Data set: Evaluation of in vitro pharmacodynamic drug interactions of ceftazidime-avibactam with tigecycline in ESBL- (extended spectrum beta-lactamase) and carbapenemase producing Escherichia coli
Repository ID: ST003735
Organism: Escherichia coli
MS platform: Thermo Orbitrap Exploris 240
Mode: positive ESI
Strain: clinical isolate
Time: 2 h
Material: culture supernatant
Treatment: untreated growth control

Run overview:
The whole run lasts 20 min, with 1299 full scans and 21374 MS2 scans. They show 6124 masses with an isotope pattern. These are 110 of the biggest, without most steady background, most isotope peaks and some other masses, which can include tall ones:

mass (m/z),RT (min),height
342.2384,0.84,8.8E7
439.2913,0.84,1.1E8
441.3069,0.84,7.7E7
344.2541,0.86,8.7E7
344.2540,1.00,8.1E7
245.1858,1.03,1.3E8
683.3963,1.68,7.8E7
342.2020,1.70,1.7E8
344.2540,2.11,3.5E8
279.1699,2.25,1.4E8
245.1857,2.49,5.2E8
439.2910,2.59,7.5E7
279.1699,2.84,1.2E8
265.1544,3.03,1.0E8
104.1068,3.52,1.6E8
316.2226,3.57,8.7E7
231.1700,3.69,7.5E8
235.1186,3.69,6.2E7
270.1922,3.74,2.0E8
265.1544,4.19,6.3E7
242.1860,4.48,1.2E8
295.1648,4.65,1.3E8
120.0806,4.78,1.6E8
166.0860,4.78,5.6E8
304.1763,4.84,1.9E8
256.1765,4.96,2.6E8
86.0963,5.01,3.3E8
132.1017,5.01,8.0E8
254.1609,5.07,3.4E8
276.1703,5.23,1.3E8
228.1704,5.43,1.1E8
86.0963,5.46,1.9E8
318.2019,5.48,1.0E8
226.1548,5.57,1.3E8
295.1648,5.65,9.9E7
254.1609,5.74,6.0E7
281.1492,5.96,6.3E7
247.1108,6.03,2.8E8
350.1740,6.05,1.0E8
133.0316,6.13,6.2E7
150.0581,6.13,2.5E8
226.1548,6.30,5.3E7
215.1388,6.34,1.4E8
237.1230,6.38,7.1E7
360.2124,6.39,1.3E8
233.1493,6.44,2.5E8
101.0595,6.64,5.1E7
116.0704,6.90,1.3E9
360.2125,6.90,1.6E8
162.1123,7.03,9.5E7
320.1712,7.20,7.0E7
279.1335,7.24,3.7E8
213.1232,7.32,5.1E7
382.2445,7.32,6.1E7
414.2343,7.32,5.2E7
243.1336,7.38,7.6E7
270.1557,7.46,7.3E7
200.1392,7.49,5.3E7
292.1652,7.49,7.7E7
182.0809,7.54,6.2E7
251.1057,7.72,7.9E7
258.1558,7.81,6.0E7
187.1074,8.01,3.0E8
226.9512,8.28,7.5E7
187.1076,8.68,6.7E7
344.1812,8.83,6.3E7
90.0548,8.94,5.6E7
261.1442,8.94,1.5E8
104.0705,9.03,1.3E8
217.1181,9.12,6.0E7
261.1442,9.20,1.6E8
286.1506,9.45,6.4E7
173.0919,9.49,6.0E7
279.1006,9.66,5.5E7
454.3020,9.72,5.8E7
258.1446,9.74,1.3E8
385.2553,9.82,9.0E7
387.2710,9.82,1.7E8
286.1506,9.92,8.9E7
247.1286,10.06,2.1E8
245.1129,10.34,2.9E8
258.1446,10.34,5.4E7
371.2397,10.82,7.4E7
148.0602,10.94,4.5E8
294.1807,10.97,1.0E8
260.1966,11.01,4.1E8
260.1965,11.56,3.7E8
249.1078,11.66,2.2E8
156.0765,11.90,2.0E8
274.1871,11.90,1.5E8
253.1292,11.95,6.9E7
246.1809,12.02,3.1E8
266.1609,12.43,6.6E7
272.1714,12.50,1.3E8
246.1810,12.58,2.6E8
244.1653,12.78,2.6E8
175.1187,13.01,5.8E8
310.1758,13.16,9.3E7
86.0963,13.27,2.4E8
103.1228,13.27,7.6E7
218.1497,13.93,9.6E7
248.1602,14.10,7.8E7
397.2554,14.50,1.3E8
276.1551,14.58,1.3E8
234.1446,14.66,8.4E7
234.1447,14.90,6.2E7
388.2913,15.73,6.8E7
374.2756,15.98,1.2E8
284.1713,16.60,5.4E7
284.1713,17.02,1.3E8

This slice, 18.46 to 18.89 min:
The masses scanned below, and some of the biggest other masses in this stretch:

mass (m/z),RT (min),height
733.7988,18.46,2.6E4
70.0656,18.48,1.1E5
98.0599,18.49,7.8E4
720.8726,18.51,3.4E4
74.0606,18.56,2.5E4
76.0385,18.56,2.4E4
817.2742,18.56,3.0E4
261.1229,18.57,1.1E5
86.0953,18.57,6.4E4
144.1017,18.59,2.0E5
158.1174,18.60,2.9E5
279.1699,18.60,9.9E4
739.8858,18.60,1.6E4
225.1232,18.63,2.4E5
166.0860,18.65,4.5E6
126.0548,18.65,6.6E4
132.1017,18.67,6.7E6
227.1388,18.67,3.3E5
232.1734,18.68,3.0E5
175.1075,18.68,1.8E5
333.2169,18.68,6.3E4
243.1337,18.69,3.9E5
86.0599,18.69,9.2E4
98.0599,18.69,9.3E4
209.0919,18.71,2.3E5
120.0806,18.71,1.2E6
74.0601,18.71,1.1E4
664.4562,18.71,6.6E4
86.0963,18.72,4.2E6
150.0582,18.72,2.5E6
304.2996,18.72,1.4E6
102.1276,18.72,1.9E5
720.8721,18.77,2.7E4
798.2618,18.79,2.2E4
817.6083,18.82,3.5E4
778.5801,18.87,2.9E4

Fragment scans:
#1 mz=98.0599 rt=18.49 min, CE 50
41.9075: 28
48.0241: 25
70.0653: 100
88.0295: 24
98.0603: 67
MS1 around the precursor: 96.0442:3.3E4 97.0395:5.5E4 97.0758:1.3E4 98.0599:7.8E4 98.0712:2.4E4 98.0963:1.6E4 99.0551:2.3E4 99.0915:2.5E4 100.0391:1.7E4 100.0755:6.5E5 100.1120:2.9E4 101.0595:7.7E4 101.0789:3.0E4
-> Composition C5H8NO+; not identified further.
Chance of each structure for C5H9NO2 [M+H-H2O]+: Proline, O=C(O)C1CCCN1 0.14 | none of these 0.86
Peak formulas, by exact mass: 70.0653 C4H8N+ loss of CO | 98.0603 C5H8NO+ precursor

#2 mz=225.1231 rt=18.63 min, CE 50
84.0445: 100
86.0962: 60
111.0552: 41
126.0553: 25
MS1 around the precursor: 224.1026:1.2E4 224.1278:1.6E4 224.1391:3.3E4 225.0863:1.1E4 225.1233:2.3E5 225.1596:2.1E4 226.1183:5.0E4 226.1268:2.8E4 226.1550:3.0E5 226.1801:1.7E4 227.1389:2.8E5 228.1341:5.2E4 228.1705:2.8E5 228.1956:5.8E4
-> Composition C11H17N2O3+; not identified further.
Chance of each structure for C11H18N2O4 [M+H-H2O]+: Pyroglutamylleucine, CC(C)CC(NC(=O)C1CCC(=O)N1)C(=O)O 0.15 | none of these 0.85
Peak formulas, by exact mass: 84.0445 C4H6NO+ | 86.0962 C5H12N+ | 111.0552 C5H7N2O+ | 126.0553 C6H8NO2+ loss of C5H9NO

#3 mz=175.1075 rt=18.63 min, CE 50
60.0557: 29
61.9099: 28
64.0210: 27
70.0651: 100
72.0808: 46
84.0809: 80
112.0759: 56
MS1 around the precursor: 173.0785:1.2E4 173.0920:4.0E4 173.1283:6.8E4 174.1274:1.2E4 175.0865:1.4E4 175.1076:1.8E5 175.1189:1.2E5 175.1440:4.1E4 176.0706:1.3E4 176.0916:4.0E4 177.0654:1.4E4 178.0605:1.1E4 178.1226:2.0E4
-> Composition C7H15N2O3+; not identified further. Class: Carboxylic acids and derivatives.
Chance of each structure for C7H14N2O3 [M+H]+: N-epsilon-Formyl-L-lysine, NC(CCCCNC=O)C(=O)O 0.19 | none of these 0.81
Peak formulas, by exact mass: 70.0651 C4H8N+ | 72.0808 C4H10N+ | 84.0809 C5H10N+ loss of C2H5NO3 | 112.0759 C6H10NO+ loss of CH5NO2

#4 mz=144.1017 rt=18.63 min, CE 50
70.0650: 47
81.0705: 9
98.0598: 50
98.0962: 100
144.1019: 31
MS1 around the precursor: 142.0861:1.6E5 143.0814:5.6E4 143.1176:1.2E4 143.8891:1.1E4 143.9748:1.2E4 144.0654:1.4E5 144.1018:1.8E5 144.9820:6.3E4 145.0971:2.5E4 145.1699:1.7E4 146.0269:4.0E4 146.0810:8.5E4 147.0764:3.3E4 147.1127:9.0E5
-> Composition C7H14NO2+; not identified further. Class: Carboxylic acids and derivatives.
Peak formulas, by exact mass: 70.0650 C4H8N+ loss of C3H6O2 | 81.0705 C6H9+ loss of CH5NO2 | 98.0598 C5H8NO+ loss of C2H6O | 98.0962 C6H12N+ loss of CH2O2 | 144.1019 C7H14NO2+ precursor

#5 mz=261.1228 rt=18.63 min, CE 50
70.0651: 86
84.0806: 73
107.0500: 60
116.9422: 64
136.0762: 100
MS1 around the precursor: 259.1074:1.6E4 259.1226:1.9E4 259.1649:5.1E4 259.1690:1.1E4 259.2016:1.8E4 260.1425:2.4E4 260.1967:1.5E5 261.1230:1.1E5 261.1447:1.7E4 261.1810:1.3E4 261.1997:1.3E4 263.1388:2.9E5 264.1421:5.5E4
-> [M+H]+ of C14H16N2O3: cyclo(tyrosyl-prolyl), O=C1NC(Cc2ccc(O)cc2)C(=O)N2CCCC12, or an isomer much like it.
Chance of each structure for C14H16N2O3 [M+H]+: cyclo(tyrosyl-prolyl), O=C1NC(Cc2ccc(O)cc2)C(=O)N2CCCC12 0.40 | none of these 0.60
Peak formulas, by exact mass: 70.0651 C4H8N+ | 84.0806 C5H10N+ | 107.0500 C7H7O+ | 136.0762 C8H10NO+

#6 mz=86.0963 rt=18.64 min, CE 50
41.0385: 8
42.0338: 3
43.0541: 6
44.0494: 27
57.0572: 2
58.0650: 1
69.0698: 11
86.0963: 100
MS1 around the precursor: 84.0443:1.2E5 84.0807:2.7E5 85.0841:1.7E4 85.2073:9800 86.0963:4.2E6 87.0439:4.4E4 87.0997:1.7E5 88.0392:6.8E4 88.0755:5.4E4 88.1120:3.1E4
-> Composition C5H12N+; not identified further.
Peak formulas, by exact mass: 41.0385 C3H5+ loss of C2H7N | 42.0338 C2H4N+ loss of C3H8 | 43.0541 C3H7+ loss of C2H5N | 44.0494 C2H6N+ loss of C3H6 | 69.0698 C5H9+ loss of NH3 | 86.0963 C5H12N+ precursor

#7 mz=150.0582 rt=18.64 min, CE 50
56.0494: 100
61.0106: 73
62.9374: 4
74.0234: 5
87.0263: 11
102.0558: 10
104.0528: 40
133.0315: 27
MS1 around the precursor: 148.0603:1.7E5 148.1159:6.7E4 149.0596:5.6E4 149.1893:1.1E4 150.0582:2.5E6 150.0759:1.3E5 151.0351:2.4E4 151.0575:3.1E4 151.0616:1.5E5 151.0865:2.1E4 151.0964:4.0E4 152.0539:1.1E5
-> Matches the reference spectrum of Methionine. Formula C5H11NO2S, ion [M+H]+, structure CSCCC(N)C(=O)O.
Peak formulas, by exact mass: 56.0494 C3H6N+ loss of C2H6O2S | 61.0106 C2H5S+ loss of C3H7NO2 | 74.0234 C2H4NO2+ loss of C3H8S | 87.0263 C4H7S+ loss of CH5NO2 | 102.0558 C4H8NO2+ loss of CH4S | 104.0528 C4H10NS+ loss of CH2O2 | 133.0315 C5H9O2S+ loss of NH3

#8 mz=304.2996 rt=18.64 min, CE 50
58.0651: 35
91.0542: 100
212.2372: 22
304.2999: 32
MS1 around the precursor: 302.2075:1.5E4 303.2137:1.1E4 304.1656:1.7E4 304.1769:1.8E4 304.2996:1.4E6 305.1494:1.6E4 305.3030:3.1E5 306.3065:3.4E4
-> [M]+ of C21H38N: Benzododecinium, CCCCCCCCCCCC[N+](C)(C)Cc1ccccc1, or an isomer much like it.
Peak formulas, by exact mass: 58.0651 C3H8N+ | 91.0542 C7H7+ | 212.2372 C14H30N+ loss of C7H8 | 304.2999 C21H38N+ precursor

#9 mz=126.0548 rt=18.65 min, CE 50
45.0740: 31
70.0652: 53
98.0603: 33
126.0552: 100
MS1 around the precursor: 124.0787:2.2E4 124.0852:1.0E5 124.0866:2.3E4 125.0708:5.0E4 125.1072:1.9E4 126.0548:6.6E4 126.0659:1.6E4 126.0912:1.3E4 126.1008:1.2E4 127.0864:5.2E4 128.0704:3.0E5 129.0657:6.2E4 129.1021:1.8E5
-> Composition C6H8NO2+; not identified further.
Peak formulas, by exact mass: 70.0652 C4H8N+ loss of C2O2 | 98.0603 C5H8NO+ loss of CO | 126.0552 C6H8NO2+ precursor

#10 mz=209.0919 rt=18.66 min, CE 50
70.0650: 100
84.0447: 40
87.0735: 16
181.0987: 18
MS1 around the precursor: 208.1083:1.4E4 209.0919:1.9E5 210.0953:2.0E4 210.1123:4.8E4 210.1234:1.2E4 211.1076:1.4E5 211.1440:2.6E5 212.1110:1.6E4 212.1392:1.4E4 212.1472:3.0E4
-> Composition C10H13N2O3+; not identified further. Class: Carboxylic acids and derivatives.
Chance of each structure: 1,7-diazatricyclo[7.3.0.03,7]dodecane-2,6,8-trione, O=C1C2CCC(=O)N2C(=O)C2CCCN12 as [M+H]+ 0.21 | Cyclo(Pro-Glu), O=C(O)CCC1NC(=O)C2CCCN2C1=O as [M+H-H2O]+ 0.10 | PyroGlu-Pro, O=C1CCC(C(=O)N2CCCC2C(=O)O)N1 as [M+H-H2O]+ 0.06 | none of these 0.63
Peak formulas, by exact mass: 70.0650 C4H8N+ | 84.0447 C4H6NO+

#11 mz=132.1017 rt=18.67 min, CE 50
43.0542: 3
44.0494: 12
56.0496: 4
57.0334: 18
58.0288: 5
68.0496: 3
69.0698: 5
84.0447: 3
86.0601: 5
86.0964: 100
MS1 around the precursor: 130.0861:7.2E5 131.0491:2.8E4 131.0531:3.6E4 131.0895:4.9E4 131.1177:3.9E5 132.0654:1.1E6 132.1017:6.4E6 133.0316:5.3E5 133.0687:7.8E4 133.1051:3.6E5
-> [M+H]+ of C6H13NO2. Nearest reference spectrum Leucine, CC(C)CC(N)C(=O)O; the fit is partial, so an isomer is as likely. Alternative with the same formula: Norleucine (CCCCC(N)C(=O)O).
Peak formulas, by exact mass: 43.0542 C3H7+ loss of C3H7NO2 | 44.0494 C2H6N+ loss of C4H8O2 | 69.0698 C5H9+ loss of CH5NO2 | 86.0964 C5H12N+ loss of CH2O2

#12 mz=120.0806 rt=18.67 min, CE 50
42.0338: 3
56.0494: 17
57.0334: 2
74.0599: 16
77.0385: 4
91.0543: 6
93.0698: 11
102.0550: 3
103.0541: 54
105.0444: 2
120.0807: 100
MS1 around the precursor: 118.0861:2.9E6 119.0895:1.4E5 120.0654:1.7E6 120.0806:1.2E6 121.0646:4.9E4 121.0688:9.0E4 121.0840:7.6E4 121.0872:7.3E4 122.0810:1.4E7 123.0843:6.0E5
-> Composition C8H10N+; not identified further. May be an in-source fragment.
Peak formulas, by exact mass: 42.0338 C2H4N+ loss of C6H6 | 56.0494 C3H6N+ loss of C5H4 | 77.0385 C6H5+ loss of C2H5N | 91.0543 C7H7+ loss of CH3N | 93.0698 C7H9+ loss of HCN | 103.0541 C8H7+ loss of NH3 | 120.0807 C8H10N+ precursor

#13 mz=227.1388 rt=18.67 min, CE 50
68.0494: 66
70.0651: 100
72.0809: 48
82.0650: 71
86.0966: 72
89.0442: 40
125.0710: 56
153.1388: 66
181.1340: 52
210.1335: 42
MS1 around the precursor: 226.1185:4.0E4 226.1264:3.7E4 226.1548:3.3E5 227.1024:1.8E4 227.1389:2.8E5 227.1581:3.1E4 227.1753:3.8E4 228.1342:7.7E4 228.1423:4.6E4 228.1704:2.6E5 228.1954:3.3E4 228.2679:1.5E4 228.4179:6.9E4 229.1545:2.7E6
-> C11H19N2O3+; most likely C11H18N2O3 as [M+H]+. No structure assigned.
Chance of each structure for C11H18N2O3 [M+H]+: cyclo(L-Leu-L-4-Hyp), CC(C)CC1NC(=O)C2CC(O)CN2C1=O 0.12 | CC(C)CC1NC(=O)C2C(O)CCN2C1=O 0.10 | CCC(C)C1NC(=O)C2C(O)CCN2C1=O 0.07 | CCC(C)C1NC(=O)C2CCC(O)N2C1=O 0.04 | Staphyloamide A, CCC(C)C1NC(=O)C2(O)CCCN2C1=O 0.04 | none of these 0.63
Peak formulas, by exact mass: 68.0494 C4H6N+ | 70.0651 C4H8N+ | 72.0809 C4H10N+ | 82.0650 C5H8N+ | 86.0966 C5H12N+ | 125.0710 C6H9N2O+ | 153.1388 C9H17N2+ loss of C2H2O3 | 181.1340 C10H17N2O+ loss of CH2O2

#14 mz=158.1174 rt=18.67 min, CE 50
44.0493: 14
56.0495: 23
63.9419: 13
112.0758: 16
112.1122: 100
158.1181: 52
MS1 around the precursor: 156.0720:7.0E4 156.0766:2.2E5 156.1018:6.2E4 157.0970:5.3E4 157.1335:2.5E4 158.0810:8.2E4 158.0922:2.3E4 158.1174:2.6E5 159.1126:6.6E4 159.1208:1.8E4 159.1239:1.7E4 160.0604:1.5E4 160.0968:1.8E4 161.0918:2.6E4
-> C8H16NO2+; most likely C8H15NO2 as [M+H]+. No structure assigned.
Peak formulas, by exact mass: 44.0493 C2H6N+ | 56.0495 C3H6N+ | 112.0758 C6H10NO+ loss of C2H6O | 112.1122 C7H14N+ loss of CH2O2 | 158.1181 C8H16NO2+ precursor

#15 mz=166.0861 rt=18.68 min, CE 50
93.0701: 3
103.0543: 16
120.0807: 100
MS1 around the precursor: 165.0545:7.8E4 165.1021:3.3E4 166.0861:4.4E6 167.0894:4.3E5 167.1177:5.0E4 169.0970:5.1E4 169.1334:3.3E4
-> [M+H]+, C9H11NO2, NC(Cc1ccccc1)C(=O)O, Phenylalanine [level 2].
Peak formulas, by exact mass: 93.0701 C7H9+ loss of C2H3NO2 | 103.0543 C8H7+ loss of CH5NO2 | 120.0807 C8H10N+ loss of CH2O2

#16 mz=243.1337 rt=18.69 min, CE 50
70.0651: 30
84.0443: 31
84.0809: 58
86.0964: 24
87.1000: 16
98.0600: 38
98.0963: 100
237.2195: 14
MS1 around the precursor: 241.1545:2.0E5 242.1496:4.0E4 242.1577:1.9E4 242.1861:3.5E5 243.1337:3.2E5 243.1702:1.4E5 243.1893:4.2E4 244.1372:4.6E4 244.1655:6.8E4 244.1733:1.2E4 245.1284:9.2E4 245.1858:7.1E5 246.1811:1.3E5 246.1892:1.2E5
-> Composition C11H19N2O4+; not identified further.
Peak formulas, by exact mass: 70.0651 C4H8N+ | 84.0443 C4H6NO+ | 84.0809 C5H10N+ | 86.0964 C5H12N+ | 98.0600 C5H8NO+ | 98.0963 C6H12N+

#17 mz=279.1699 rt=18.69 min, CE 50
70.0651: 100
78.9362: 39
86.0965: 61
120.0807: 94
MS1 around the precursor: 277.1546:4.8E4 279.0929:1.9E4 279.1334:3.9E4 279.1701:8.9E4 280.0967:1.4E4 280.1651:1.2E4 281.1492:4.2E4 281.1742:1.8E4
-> C15H23N2O3+; most likely C15H22N2O3 as [M+H]+. No structure assigned.
Chance of each structure for C15H22N2O3 [M+H]+: H-Leu-Phe-OH, CC(C)CC(N)C(=O)NC(Cc1ccccc1)C(=O)O 0.04 | H-Ile-Phe, CCC(C)C(N)C(=O)NC(Cc1ccccc1)C(=O)O 0.04 | Phenylalanylisoleucine, CCC(C)C(NC(=O)C(N)Cc1ccccc1)C(=O)O 0.04 | H-Phe-Leu-OH, CC(C)CC(NC(=O)C(N)Cc1ccccc1)C(=O)O 0.04 | none of these 0.84
Peak formulas, by exact mass: 70.0651 C4H8N+ | 86.0965 C5H12N+ | 120.0807 C8H10N+

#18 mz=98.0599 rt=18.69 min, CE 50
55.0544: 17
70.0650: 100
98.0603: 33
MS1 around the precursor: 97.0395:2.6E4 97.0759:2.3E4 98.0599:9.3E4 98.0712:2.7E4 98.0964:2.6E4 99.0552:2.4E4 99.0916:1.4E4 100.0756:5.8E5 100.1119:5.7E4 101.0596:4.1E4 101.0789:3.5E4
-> Composition C5H8NO+; not identified further.
Chance of each structure for C5H9NO2 [M+H-H2O]+: Proline, O=C(O)C1CCCN1 0.18 | none of these 0.82
Peak formulas, by exact mass: 55.0544 C4H7+ loss of HNCO | 70.0650 C4H8N+ loss of CO | 98.0603 C5H8NO+ precursor

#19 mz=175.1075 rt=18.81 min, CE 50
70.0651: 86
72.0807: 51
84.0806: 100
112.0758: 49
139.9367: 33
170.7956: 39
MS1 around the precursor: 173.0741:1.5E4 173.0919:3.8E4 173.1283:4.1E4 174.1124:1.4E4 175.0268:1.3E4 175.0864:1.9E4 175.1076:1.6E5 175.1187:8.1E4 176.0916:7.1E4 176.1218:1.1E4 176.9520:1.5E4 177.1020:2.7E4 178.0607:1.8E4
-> Composition C7H15N2O3+; not identified further. Class: Carboxylic acids and derivatives.
Chance of each structure for C7H14N2O3 [M+H]+: N-epsilon-Formyl-L-lysine, NC(CCCCNC=O)C(=O)O 0.20 | none of these 0.80
Peak formulas, by exact mass: 70.0651 C4H8N+ | 72.0807 C4H10N+ | 84.0806 C5H10N+ loss of C2H5NO3 | 112.0758 C6H10NO+ loss of CH5NO2

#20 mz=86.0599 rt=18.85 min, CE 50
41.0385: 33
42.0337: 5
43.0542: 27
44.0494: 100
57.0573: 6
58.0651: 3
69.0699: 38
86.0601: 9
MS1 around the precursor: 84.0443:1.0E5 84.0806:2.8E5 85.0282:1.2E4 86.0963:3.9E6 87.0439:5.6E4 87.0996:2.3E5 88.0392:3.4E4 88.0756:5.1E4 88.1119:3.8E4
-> C4H8NO+; most likely C4H7NO as [M+H]+. No structure assigned. The spectrum may be mixed.
Chance of each structure for C4H7NO [M+H]+: pyrrolidin-3-one, O=C1CCNC1 0.10 | 2-methylazetidin-3-one, CC1NCC1=O 0.03 | none of these 0.87
Peak formulas, by exact mass: 41.0385 C3H5+ loss of CH3NO | 42.0337 C2H4N+ loss of C2H4O | 43.0542 C3H7+ loss of HNCO | 44.0494 C2H6N+ loss of C2H2O | 86.0601 C4H8NO+ precursor

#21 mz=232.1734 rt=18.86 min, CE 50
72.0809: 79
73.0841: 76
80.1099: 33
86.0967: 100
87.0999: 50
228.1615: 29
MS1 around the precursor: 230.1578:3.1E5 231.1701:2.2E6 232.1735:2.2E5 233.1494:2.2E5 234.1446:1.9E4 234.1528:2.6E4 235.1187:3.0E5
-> Composition C11H23N2O3+; not identified further. The selected precursor is its M+1 isotope peak.

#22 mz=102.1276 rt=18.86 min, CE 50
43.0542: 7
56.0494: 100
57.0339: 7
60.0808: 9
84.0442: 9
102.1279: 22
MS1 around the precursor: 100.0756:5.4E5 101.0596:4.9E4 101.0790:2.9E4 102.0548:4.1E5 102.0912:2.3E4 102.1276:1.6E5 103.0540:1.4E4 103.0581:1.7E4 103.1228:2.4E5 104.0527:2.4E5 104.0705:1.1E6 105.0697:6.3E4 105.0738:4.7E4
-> Composition C6H16N+; not identified further. The spectrum may be mixed.

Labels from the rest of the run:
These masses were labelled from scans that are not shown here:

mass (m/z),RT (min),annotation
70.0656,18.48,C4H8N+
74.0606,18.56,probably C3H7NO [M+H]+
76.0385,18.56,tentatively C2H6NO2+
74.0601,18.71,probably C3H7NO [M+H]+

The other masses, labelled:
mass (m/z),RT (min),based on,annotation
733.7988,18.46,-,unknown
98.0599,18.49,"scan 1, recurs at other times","C5H8NO+ (perhaps background, or a peak's tail)"
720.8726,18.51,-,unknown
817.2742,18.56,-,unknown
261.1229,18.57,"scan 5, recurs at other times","cyclo(tyrosyl-prolyl) or an isomer, C14H16N2O3 [M+H]+ (perhaps background, or a peak's tail)"
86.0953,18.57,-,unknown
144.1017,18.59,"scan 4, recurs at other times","C7H14NO2+ (perhaps background, or a peak's tail)"
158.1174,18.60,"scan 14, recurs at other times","probably C8H15NO2 [M+H]+ (perhaps background, or a peak's tail)"
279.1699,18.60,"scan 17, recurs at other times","probably C15H22N2O3 [M+H]+ (perhaps background, or a peak's tail)"
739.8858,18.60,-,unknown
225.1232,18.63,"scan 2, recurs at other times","C11H17N2O3+ (perhaps background, or a peak's tail)"
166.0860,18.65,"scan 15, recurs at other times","putatively Phenylalanine, C9H11NO2 [M+H]+ (perhaps background, or a peak's tail)"
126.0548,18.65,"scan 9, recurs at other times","C6H8NO2+ (perhaps background, or a peak's tail)"
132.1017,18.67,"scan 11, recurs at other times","tentatively Leucine or an isomer, C6H13NO2 [M+H]+ (perhaps background, or a peak's tail)"
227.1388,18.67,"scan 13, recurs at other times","probably C11H18N2O3 [M+H]+ (perhaps background, or a peak's tail)"
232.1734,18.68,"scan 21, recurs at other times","perhaps an isotope peak of C11H23N2O3+ (perhaps background, or a peak's tail)"
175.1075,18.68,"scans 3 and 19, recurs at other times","C7H15N2O3+ (perhaps background, or a peak's tail)"
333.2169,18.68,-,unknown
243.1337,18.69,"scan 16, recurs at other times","C11H19N2O4+ (perhaps background, or a peak's tail)"
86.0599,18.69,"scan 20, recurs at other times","probably C4H7NO [M+H]+ (the spectrum may be mixed) (perhaps background, or a peak's tail)"
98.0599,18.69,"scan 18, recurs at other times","C5H8NO+ (perhaps background, or a peak's tail)"
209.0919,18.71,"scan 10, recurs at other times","C10H13N2O3+ (perhaps background, or a peak's tail)"
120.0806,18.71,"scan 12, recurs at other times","C8H10N+ (perhaps background, or a peak's tail)"
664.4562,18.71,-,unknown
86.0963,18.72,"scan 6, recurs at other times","C5H12N+ (perhaps background, or a peak's tail)"
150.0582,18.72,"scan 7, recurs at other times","putatively Methionine, C5H11NO2S [M+H]+ (perhaps background, or a peak's tail)"
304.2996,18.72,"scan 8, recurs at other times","Benzododecinium or an isomer, C21H38N [M]+, usually a lab contaminant (perhaps background, or a peak's tail)"
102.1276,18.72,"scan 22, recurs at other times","probably C6H16N+ (the spectrum may be mixed) (perhaps background, or a peak's tail)"
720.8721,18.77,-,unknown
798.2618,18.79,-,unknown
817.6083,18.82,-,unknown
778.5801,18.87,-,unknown